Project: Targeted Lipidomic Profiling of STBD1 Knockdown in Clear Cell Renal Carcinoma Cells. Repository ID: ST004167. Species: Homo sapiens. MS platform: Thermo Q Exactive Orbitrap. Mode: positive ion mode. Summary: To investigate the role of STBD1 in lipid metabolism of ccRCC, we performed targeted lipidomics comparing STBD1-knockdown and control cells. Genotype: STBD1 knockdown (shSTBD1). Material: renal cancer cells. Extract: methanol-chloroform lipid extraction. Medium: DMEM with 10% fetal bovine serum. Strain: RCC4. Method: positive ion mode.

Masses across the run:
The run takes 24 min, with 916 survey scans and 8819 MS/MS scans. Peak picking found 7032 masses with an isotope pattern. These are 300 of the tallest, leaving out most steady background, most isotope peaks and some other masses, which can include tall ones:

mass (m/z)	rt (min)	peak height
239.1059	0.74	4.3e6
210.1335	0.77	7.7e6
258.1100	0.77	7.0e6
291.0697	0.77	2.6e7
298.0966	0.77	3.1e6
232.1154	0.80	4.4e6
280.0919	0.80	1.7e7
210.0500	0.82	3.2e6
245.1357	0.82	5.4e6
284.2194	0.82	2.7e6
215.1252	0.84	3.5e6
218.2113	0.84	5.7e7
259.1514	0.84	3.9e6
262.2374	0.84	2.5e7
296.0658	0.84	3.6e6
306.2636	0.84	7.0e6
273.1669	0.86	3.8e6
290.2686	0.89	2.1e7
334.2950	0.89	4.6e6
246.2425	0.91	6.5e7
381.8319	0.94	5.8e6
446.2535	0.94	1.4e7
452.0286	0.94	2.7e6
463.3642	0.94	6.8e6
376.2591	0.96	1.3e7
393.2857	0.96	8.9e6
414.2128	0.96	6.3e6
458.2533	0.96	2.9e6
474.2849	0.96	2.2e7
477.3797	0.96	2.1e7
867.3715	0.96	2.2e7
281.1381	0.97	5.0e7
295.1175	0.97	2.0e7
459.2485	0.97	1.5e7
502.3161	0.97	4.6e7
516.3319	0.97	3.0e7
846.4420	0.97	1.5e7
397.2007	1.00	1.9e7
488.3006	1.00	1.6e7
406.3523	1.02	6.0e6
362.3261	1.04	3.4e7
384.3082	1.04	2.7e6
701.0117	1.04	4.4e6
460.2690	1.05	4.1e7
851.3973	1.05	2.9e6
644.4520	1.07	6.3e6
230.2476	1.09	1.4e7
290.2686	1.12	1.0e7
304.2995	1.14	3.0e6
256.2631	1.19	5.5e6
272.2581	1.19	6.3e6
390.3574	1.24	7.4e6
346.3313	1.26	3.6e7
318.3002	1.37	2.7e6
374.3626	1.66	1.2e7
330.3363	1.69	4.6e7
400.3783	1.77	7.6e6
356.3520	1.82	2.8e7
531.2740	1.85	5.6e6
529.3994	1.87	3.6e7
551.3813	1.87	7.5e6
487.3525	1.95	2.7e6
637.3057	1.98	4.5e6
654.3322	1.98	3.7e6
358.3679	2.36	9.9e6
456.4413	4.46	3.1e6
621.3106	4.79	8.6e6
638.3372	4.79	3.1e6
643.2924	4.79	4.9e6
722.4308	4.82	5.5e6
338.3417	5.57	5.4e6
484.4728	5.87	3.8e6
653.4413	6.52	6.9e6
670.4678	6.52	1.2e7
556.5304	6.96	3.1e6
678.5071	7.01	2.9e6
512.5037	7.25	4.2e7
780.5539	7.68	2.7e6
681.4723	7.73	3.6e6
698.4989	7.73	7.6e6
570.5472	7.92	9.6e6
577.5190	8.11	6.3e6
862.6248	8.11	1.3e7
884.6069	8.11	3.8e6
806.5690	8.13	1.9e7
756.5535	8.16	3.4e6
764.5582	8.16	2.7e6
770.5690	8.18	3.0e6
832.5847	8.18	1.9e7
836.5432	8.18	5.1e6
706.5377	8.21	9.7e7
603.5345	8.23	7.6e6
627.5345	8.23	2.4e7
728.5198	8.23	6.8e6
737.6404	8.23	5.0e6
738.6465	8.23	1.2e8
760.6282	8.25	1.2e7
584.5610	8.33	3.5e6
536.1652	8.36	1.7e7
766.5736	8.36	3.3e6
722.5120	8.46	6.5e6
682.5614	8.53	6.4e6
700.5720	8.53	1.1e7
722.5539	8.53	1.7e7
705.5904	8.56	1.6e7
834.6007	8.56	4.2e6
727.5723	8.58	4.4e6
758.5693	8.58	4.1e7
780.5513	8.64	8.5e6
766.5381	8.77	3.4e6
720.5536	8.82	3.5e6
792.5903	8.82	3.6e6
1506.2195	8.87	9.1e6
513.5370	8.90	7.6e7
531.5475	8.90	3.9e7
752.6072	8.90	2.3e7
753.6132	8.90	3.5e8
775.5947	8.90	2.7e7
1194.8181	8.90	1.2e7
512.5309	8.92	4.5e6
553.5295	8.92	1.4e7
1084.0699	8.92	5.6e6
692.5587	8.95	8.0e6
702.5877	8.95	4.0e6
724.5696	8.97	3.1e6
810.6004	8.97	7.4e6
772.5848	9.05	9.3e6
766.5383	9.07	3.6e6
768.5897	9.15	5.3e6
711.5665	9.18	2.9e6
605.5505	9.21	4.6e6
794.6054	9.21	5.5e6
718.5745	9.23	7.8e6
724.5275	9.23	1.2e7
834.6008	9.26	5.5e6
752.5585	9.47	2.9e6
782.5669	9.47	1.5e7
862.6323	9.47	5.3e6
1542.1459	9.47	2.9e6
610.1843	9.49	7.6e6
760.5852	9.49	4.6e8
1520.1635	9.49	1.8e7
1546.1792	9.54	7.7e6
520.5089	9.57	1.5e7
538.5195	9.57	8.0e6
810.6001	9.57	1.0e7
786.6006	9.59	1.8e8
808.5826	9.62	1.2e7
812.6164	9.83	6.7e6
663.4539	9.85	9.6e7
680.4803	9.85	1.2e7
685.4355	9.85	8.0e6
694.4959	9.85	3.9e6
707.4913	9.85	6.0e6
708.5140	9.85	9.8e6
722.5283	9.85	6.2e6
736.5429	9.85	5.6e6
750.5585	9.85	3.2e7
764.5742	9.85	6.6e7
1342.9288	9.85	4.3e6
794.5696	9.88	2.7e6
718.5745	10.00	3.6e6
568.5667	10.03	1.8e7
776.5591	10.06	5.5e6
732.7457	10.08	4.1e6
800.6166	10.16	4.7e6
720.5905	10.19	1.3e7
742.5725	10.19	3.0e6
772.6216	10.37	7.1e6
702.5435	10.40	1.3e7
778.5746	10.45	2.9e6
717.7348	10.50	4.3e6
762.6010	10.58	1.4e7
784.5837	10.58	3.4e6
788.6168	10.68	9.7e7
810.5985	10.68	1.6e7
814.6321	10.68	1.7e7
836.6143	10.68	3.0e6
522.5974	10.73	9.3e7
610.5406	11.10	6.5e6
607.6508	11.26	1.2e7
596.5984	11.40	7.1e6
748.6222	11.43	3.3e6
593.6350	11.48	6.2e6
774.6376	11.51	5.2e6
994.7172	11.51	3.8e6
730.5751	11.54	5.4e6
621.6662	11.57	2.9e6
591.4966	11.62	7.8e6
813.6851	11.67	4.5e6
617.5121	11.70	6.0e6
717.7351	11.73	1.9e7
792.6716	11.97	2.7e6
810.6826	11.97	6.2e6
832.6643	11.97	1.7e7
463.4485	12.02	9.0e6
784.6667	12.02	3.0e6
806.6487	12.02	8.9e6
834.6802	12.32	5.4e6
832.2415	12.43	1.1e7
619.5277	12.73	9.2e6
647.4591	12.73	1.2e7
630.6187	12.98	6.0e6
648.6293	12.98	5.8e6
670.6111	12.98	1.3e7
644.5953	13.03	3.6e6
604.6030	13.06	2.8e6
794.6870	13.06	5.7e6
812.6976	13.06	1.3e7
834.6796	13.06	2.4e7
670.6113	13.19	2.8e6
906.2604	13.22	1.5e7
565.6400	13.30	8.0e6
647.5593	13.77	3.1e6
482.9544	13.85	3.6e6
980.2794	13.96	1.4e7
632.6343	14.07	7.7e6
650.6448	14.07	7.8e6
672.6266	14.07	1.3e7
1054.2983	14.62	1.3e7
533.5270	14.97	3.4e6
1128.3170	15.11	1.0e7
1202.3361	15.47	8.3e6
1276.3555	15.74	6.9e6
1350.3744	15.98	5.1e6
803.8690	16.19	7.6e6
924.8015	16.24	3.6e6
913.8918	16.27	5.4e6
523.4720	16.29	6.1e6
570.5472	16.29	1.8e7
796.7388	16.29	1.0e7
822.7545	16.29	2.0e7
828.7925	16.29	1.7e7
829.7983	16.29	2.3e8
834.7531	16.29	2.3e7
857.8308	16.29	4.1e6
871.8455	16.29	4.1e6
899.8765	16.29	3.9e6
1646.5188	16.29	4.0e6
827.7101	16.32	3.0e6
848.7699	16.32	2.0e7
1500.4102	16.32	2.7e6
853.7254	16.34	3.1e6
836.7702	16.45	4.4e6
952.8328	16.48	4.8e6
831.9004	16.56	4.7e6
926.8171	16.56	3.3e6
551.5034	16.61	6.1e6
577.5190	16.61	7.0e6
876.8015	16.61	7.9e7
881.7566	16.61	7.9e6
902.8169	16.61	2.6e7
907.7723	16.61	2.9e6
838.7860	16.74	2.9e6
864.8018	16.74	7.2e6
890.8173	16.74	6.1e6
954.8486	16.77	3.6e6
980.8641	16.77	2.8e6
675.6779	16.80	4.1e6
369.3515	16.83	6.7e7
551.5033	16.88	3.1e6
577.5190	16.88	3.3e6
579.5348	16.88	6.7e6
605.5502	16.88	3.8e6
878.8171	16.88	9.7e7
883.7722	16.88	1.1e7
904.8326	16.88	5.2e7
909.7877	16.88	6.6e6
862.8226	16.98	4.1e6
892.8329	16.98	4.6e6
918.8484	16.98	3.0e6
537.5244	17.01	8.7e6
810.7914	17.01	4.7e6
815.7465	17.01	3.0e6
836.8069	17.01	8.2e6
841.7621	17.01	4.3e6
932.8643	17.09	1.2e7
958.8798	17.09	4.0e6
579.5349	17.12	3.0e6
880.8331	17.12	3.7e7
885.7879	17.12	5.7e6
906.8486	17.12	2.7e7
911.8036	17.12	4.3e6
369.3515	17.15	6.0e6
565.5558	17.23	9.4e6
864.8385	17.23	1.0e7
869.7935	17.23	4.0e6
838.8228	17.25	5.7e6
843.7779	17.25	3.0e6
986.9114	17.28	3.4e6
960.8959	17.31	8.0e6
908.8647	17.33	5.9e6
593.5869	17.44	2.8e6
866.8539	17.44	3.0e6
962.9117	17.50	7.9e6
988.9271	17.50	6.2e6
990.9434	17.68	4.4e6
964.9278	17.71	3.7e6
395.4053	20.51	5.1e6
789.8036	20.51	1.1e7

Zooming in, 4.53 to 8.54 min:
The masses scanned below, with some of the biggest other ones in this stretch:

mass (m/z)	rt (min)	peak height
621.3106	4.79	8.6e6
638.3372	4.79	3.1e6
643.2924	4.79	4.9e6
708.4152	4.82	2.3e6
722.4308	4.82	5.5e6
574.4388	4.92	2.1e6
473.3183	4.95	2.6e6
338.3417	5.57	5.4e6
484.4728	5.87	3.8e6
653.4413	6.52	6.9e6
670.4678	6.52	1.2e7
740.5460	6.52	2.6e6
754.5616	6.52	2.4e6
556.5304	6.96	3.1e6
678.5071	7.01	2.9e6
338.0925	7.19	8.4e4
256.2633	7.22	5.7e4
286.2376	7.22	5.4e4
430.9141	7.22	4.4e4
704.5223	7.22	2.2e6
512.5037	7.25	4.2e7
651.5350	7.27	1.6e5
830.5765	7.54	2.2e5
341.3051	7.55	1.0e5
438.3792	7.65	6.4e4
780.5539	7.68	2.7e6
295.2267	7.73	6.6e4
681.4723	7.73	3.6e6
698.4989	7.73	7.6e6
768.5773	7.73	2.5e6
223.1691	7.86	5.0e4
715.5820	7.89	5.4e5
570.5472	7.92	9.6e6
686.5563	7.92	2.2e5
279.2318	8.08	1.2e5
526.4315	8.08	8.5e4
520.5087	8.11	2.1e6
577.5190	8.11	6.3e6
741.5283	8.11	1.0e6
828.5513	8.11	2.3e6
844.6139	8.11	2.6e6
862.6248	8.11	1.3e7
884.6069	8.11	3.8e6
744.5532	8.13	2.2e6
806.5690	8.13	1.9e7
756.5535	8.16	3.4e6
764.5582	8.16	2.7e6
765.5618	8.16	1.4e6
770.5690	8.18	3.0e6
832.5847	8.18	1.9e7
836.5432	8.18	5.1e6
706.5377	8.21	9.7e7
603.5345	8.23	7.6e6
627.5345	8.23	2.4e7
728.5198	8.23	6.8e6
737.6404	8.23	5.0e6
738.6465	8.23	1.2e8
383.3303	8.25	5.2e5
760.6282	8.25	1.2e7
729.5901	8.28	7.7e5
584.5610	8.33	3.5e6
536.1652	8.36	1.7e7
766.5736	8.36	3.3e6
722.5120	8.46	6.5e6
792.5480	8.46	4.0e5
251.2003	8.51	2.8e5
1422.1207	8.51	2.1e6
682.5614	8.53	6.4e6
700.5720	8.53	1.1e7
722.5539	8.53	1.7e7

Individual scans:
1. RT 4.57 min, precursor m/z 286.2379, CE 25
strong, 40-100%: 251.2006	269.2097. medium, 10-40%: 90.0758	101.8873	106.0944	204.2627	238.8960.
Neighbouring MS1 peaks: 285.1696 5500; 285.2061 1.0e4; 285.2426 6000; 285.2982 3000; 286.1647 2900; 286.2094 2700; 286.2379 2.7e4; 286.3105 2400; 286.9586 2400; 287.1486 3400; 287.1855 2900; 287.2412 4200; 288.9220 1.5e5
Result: Best ion formula, uncertain: C16H32NO3+.

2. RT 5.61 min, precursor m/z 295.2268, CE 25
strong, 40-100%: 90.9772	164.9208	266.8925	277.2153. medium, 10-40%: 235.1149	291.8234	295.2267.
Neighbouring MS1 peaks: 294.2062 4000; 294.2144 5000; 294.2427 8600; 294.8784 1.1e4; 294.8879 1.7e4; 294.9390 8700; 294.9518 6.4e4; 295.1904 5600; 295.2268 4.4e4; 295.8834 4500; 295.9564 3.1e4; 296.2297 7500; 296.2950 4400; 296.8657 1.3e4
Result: Best ion formula, uncertain: C18H31O3+. A better scan would help confirm this. Much of the strong signal is not assigned to this ion. The spectrum may be mixed.

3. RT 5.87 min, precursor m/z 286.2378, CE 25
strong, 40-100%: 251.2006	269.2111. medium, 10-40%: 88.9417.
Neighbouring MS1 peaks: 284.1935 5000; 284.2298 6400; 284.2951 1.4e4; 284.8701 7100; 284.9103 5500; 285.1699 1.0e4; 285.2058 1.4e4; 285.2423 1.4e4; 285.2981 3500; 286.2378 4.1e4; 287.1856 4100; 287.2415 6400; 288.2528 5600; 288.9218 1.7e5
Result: Best ion formula, uncertain: C16H32NO3+. A better scan would help confirm this.

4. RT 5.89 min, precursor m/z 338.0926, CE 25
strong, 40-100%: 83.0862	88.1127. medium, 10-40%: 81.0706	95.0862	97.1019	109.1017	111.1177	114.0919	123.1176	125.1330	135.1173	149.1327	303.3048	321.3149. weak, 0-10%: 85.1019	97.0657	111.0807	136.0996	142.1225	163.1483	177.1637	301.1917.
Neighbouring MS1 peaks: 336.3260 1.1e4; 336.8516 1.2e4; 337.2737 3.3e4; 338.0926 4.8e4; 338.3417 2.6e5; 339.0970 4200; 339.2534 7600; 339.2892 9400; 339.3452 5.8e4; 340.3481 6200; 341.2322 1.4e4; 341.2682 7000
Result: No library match. Formula: undetermined. Small ions: 135.1173 C10H15+, 125.1330 C9H17+, 123.1176 C9H15+, 114.0919 C6H12NO+, 111.1177 C8H15+, 111.0807 C7H11O+, 109.1017 C8H13+, 97.1019 C7H13+, 97.0657 C6H9O+, 95.0862 C7H11+, 88.1127 C5H14N+, 85.1019 C6H13+, 83.0862 C6H11+, 81.0706 C6H9+. The spectrum may be mixed.

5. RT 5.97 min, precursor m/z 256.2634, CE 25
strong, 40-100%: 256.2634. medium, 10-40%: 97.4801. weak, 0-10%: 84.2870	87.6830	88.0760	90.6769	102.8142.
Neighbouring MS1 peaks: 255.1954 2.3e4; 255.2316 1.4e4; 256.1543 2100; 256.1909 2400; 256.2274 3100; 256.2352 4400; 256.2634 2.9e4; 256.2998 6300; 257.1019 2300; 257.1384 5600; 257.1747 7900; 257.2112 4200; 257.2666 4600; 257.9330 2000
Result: The ion is C16H34NO+. A better scan would help confirm this.

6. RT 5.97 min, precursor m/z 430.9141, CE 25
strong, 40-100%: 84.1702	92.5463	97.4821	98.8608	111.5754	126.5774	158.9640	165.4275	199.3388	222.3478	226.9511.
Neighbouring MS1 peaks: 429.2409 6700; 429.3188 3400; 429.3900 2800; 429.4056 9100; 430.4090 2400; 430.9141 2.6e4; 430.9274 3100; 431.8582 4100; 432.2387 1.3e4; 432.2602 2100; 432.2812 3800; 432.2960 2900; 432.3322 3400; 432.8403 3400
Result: Likely salt cluster ion. A better scan would help confirm this. (p = 0.78)

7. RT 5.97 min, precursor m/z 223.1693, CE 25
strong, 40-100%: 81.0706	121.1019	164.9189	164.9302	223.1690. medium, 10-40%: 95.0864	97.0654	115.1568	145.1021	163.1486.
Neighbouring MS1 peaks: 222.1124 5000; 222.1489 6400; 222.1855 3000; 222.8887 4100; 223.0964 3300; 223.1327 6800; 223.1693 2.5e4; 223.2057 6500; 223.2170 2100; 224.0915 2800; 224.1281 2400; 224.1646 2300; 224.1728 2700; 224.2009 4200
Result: Best ion formula, uncertain: C14H23O2+. (p = 0.71) The spectrum may be mixed.
Peak formulas, by exact mass:
- 81.0706 C6H9+
- 95.0864 C7H11+
- 97.0654 C6H9O+
- 121.1019 C9H13+
- 145.1021 C11H13+
- 163.1486 C12H19+ loss of C2H4O2
- 223.1690 C14H23O2+ precursor
Possible structures for C14H22O2 [M+H]+ (probability):
- (1-methyl-4-propan-2-yl-2-bicyclo[2.2.2]oct-5-enyl) acetate, CC(=O)OC1CC2(C(C)C)C=CC1(C)CC2: 0.11
- methyl 4-(4-methylpent-3-enyl)cyclohex-3-ene-1-carboxylate, COC(=O)C1CC=C(CCC=C(C)C)CC1: 0.07
- 1-(4,6-dimethylcyclohex-3-en-1-yl)but-3-enyl acetate, C=CCC(OC(C)=O)C1CC=C(C)CC1C: 0.04
- something else: 0.78

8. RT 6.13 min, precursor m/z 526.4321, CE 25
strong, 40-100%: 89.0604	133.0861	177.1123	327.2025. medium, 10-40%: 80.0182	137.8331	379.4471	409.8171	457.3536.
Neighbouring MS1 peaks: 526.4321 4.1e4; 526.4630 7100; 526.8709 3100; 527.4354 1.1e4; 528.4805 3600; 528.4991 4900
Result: Ion C27H60NO8+, likely [M+NH4]+ of C27H56O8; structure open. (p = 0.94).
Peak formulas, by exact mass:
- 327.2025 C14H31O8+
Possible structures for C27H56O8 [M+NH4]+ (probability):
- CCCCCCCCCCCCCOCCOCCOCCOCCOCCOCCOCCO: 0.19
- CCCCCCCCCCCC(C)OCCOCCOCCOCCOCCOCCOCCO (in silico): 0.10
- something else: 0.71

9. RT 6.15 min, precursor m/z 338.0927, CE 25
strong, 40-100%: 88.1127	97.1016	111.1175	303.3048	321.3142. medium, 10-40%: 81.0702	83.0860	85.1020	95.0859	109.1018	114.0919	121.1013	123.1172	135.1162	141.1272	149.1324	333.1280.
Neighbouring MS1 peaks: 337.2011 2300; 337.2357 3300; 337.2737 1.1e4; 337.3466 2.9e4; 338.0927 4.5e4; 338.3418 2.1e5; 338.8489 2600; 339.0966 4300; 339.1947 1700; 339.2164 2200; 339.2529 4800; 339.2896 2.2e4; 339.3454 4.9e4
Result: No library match. Formula: undetermined. Small ions: 123.1172 C9H15+, 121.1013 C9H13+, 114.0919 C6H12NO+, 111.1175 C8H15+, 109.1018 C8H13+, 97.1016 C7H13+, 95.0859 C7H11+, 88.1127 C5H14N+, 85.1020 C6H13+, 83.0860 C6H11+, 81.0702 C6H9+. The spectrum may be mixed.

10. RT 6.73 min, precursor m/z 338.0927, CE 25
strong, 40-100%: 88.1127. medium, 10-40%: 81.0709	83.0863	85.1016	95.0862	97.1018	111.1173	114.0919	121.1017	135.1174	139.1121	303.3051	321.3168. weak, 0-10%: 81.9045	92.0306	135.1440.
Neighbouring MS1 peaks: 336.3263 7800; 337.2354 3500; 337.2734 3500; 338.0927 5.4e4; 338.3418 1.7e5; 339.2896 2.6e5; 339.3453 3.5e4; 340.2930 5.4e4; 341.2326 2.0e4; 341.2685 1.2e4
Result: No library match. Formula: undetermined. Small ions: 139.1121 C9H15O+, 135.1174 C10H15+, 121.1017 C9H13+, 114.0919 C6H12NO+, 111.1173 C8H15+, 97.1018 C7H13+, 95.0862 C7H11+, 88.1127 C5H14N+, 85.1016 C6H13+, 83.0863 C6H11+. The spectrum may be mixed.

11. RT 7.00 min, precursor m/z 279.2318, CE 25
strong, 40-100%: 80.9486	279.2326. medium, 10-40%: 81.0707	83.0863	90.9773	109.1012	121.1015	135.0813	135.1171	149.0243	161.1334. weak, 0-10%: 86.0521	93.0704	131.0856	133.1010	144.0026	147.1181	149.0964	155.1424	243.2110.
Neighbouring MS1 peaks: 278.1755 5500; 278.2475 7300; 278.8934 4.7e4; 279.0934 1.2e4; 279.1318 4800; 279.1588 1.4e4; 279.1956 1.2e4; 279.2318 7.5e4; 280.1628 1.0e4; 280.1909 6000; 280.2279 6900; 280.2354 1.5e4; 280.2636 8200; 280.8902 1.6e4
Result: Best ion formula, uncertain: C18H31O2+. The spectrum may be mixed.

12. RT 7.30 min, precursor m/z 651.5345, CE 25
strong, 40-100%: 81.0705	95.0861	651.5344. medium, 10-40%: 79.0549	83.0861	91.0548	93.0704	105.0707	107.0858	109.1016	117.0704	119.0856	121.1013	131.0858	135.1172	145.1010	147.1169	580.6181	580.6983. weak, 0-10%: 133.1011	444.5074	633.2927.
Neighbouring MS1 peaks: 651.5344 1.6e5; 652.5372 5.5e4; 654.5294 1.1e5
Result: Best ion formula, uncertain: C43H71O4+.
Peak formulas, by exact mass:
- 79.0549 C6H7+
- 81.0705 C6H9+
- 83.0861 C6H11+
- 91.0548 C7H7+
- 93.0704 C7H9+
- 95.0861 C7H11+
- 105.0707 C8H9+
- 107.0858 C8H11+
- 109.1016 C8H13+
- 117.0704 C9H9+
- 119.0856 C9H11+
- 121.1013 C9H13+
- 131.0858 C10H11+
- 133.1011 C10H13+
- 135.1172 C10H15+
- 145.1010 C11H13+
- 147.1169 C11H15+
- 651.5344 C43H71O4+ precursor

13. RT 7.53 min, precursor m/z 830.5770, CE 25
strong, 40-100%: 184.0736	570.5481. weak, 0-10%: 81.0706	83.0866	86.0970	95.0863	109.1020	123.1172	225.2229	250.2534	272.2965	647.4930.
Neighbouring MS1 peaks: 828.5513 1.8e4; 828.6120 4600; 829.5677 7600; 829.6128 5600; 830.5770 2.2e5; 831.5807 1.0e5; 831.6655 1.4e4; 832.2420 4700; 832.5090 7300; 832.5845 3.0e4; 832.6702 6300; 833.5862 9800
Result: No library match. Formula: undetermined. Small ions: 109.1020 C8H13+, 95.0863 C7H11+, 81.0706 C6H9+.

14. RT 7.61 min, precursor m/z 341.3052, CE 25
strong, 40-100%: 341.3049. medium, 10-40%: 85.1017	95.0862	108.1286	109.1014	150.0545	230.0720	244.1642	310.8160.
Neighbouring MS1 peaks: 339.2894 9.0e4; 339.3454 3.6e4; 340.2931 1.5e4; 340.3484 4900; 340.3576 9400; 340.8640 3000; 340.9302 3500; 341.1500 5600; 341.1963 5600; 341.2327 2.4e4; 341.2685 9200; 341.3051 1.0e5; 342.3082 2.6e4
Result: The ion is C21H41O3+. Possibly formed in the source.

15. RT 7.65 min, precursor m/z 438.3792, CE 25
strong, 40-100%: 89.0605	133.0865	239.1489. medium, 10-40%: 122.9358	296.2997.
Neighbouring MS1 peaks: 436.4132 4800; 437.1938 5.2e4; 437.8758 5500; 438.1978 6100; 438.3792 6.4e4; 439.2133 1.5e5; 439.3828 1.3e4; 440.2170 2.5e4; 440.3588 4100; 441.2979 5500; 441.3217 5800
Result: Ion C23H52NO6+, likely [M+NH4]+ of C23H48O6; structure open.

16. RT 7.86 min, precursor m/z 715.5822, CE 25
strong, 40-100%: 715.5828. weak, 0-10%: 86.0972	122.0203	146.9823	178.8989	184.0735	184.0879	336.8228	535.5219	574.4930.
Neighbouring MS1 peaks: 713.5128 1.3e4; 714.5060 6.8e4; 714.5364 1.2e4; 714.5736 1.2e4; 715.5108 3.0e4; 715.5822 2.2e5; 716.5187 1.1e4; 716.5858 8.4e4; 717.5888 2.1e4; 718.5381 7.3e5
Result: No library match. Formula: undetermined. Losses from the precursor: C6H12O6 to 535.5219. Small ions: 86.0972 C5H12N+.

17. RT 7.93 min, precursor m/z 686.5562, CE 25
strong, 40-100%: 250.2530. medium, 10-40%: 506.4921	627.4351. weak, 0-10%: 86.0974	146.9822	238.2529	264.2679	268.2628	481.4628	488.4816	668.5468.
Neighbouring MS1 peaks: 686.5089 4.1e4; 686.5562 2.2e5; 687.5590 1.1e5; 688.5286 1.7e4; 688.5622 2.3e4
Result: The ion is C39H76NO8+.

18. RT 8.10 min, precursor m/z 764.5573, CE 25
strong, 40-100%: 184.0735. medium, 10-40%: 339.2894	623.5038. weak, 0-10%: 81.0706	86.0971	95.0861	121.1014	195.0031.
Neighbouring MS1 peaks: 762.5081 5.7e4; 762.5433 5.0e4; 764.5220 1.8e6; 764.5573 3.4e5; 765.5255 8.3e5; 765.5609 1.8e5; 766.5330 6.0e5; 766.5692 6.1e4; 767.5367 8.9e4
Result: Ion C44H79NO7P+, likely [M+H]+ of C44H78NO7P; structure open. A better scan would help confirm this. (p = 0.88) The spectrum may be mixed.
Peak formulas, by exact mass:
- 81.0706 C6H9+
- 86.0971 C5H12N+
- 95.0861 C7H11+
- 121.1014 C9H13+
- 184.0735 C5H15NO4P+
- 623.5038 C34H72O7P+

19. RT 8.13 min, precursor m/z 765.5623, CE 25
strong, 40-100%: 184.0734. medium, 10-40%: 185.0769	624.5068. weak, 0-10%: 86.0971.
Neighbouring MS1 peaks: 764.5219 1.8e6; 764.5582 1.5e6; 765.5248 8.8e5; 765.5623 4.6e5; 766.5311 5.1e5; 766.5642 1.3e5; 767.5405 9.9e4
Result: Probably LPC 36:6, C44H78NO7P, as [M+H]+. What was isolated is the M+1 isotope of that ion. (p = 0.90) The spectrum may be mixed.

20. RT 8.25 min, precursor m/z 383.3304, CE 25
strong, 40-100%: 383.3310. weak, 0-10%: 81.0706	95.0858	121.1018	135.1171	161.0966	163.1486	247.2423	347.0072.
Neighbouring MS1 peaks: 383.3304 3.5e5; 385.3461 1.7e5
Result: [M+H]+ of C27H42O, probably Cholest-4,6-Dien-3-One, CC(C)CCCC(C)C1CCC2C3C=CC4=CC(=O)CCC4(C)C3CCC12C. (p = 0.76). Class: Steroids and steroid derivatives.
Peak formulas, by exact mass:
- 81.0706 C6H9+
- 95.0858 C7H11+
- 121.1018 C9H13+
- 135.1171 C10H15+
- 161.0966 C11H13O+
- 163.1486 C12H19+
- 247.2423 C18H31+
- 383.3310 C27H43O+ precursor
Possible structures for C27H42O [M+H]+ (probability):
- Cholest-4,6-Dien-3-One, CC(C)CCCC(C)C1CCC2C3C=CC4=CC(=O)CCC4(C)C3CCC12C: 0.76
- 3,5-cholestadien-7-one, CC(C)CCCC(C)C1CCC2C3C(=O)C=C4C=CCCC4(C)C3CCC12C: 0.03
- something else: 0.21

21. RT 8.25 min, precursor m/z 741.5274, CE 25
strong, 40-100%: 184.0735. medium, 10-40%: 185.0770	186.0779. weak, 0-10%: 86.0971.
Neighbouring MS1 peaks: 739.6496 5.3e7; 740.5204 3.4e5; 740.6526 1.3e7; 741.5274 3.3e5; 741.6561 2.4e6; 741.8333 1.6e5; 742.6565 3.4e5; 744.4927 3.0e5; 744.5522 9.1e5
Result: Best ion formula, uncertain: C41H75NO8P+. The spectrum may be mixed.

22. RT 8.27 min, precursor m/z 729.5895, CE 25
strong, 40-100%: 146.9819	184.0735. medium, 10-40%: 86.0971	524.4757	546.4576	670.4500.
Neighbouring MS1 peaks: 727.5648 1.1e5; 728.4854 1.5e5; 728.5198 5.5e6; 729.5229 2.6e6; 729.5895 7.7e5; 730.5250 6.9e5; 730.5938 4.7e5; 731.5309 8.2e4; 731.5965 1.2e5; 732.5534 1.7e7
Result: [M+H]+ of SM 36:2;O2, C41H81N2O6P. A better scan would help confirm this. (p = 0.92) The spectrum may be mixed.
Peak formulas, by exact mass:
- 86.0971 C5H12N+
- 184.0735 C5H15NO4P+

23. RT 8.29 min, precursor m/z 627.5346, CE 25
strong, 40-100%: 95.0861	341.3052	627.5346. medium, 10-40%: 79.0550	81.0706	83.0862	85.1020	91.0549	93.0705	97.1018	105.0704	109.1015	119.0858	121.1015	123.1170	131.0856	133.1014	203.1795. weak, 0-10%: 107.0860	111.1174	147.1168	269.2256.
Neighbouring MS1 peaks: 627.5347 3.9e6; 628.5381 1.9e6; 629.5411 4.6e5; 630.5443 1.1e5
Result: The ion is C41H71O4+. (p = 0.96).
Peak formulas, by exact mass:
- 79.0550 C6H7+
- 81.0706 C6H9+
- 83.0862 C6H11+
- 85.1020 C6H13+
- 91.0549 C7H7+
- 93.0705 C7H9+
- 95.0861 C7H11+
- 97.1018 C7H13+
- 105.0704 C8H9+
- 107.0860 C8H11+
- 109.1015 C8H13+
- 111.1174 C8H15+
- 119.0858 C9H11+
- 121.1015 C9H13+
- 123.1170 C9H15+
- 131.0856 C10H11+
- 133.1014 C10H13+
- 147.1168 C11H15+
- 203.1795 C15H23+
- 627.5346 C41H71O4+ precursor

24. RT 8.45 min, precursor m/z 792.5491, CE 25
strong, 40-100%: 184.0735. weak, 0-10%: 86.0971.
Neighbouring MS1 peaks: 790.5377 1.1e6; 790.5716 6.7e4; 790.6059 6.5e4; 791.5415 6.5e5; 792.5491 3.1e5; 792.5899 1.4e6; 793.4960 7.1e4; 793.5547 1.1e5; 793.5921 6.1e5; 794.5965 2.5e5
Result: Best ion formula, uncertain: C43H80NNaO8P+. This ion alone may not settle the call. (p = 0.76) The spectrum may be mixed.
Peak formulas, by exact mass:
- 86.0971 C5H12N+

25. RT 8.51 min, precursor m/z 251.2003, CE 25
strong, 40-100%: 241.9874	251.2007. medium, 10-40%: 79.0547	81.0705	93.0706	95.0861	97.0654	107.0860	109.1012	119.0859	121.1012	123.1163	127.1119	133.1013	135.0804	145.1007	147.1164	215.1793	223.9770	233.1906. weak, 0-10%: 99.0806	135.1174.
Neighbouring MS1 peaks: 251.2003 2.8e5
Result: The ion is C16H27O2+. (p = 0.91).
Peak formulas, by exact mass:
- 79.0547 C6H7+
- 81.0705 C6H9+
- 93.0706 C7H9+
- 95.0861 C7H11+
- 97.0654 C6H9O+
- 99.0806 C6H11O+
- 107.0860 C8H11+
- 109.1012 C8H13+
- 119.0859 C9H11+
- 121.1012 C9H13+
- 127.1119 C8H15O+
- 133.1013 C10H13+
- 135.0804 C9H11O+
- 135.1174 C10H15+
- 233.1906 C16H25O+ loss of H2O
- 251.2007 C16H27O2+ precursor

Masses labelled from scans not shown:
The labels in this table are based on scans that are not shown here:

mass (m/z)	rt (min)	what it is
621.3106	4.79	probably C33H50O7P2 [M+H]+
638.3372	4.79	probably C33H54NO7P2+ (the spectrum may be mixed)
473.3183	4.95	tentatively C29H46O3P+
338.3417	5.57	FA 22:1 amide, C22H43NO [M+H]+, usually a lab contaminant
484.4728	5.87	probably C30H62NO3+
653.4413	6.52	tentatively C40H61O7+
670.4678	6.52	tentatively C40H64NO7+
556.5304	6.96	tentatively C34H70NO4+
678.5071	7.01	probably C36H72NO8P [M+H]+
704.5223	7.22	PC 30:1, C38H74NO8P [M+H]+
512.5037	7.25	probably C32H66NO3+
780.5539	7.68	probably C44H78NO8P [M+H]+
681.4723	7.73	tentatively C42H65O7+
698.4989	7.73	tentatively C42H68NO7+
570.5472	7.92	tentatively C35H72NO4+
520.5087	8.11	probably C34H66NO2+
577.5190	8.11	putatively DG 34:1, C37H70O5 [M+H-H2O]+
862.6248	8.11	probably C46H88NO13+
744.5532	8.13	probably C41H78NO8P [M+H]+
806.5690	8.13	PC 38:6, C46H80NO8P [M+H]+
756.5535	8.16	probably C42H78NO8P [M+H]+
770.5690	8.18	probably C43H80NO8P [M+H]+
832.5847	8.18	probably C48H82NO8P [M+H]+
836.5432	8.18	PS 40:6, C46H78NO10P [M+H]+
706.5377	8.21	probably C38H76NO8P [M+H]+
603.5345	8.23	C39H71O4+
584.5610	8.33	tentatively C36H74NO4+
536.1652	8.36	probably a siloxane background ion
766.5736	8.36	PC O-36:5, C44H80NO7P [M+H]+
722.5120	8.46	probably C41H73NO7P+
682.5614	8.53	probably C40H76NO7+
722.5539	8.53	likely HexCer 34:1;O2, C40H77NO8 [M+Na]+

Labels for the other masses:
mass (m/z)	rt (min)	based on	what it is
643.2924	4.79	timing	probably [M+Na]+ of the molecule that gives 621.3106 (C33H50O7P2)
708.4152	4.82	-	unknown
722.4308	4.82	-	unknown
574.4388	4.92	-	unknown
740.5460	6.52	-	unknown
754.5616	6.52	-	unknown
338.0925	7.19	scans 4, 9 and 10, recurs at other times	unknown (perhaps background, or a peak's tail)
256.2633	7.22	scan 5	probably C16H34NO+
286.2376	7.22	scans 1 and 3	tentatively C16H32NO3+
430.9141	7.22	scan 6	probably a salt cluster ion
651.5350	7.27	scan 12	tentatively C43H71O4+
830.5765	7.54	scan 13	unknown
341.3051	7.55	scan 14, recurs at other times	probably C21H41O3+ (perhaps background, or a peak's tail)
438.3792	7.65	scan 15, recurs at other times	probably C23H48O6 [M+NH4]+ (perhaps background, or a peak's tail)
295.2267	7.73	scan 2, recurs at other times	tentatively C18H31O3+ (the spectrum may be mixed) (perhaps background, or a peak's tail)
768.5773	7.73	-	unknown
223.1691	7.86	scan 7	tentatively C14H23O2+ (the spectrum may be mixed)
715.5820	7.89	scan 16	unknown
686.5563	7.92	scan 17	probably C39H76NO8+
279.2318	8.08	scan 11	tentatively C18H31O2+ (the spectrum may be mixed)
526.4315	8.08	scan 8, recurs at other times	probably C27H56O8 [M+NH4]+ (perhaps background, or a peak's tail)
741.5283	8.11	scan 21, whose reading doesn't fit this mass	unknown
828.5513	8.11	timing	probably [M+Na]+ of the molecule that gives 806.5690 (PC 38:6)
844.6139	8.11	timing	probably [M+H-H2O]+ of the molecule that gives 862.6248 (C46H87NO13)
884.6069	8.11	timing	probably [M+Na]+ of the molecule that gives 862.6248 (C46H87NO13)
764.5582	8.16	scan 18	probably C44H78NO7P [M+H]+ (the spectrum may be mixed)
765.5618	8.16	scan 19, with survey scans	probably an isotope peak of 764.5582
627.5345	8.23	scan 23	C41H71O4+
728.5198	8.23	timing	probably [M+Na]+ of the molecule that gives 706.5377 (C38H76NO8P)
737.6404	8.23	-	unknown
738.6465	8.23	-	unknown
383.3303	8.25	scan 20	likely Cholest-4,6-Dien-3-One, C27H42O [M+H]+
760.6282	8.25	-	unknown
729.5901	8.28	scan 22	likely SM 36:2;O2, C41H81N2O6P [M+H]+ (the spectrum may be mixed)
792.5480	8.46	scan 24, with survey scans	probably an isotope peak of 790.5382, and not the ion that its scan alone suggests
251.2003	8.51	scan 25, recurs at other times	C16H27O2+ (perhaps background, or a peak's tail)
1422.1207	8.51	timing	probably [2M+Na]+ of the molecule that gives 722.5539 (likely HexCer 34:1;O2)
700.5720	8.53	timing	probably [M+H]+ of the molecule that gives 722.5539 (likely HexCer 34:1;O2)

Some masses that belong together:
- At 4.79 min, 2 masses probably come from one molecule, C33H50O7P2: 621.3106 [M+H]+ and 643.2924 [M+Na]+.
- At 8.11 min, 3 masses probably come from one molecule, C46H87NO13: 862.6248 [M+H]+, 884.6069 [M+Na]+ and 844.6139 [M+H-H2O]+.
- At 8.13 min, 2 masses probably come from one molecule, PC 38:6 (C46H80NO8P): 806.5690 [M+H]+ and 828.5513 [M+Na]+.
- At 8.21 min, 2 masses probably come from one molecule, C38H76NO8P: 706.5377 [M+H]+ and 728.5198 [M+Na]+.
- At 8.53 min, 3 masses probably come from one molecule, likely HexCer 34:1;O2 (C40H77NO8): 722.5539 [M+Na]+, 700.5720 [M+H]+ and 1422.1207 [2M+Na]+.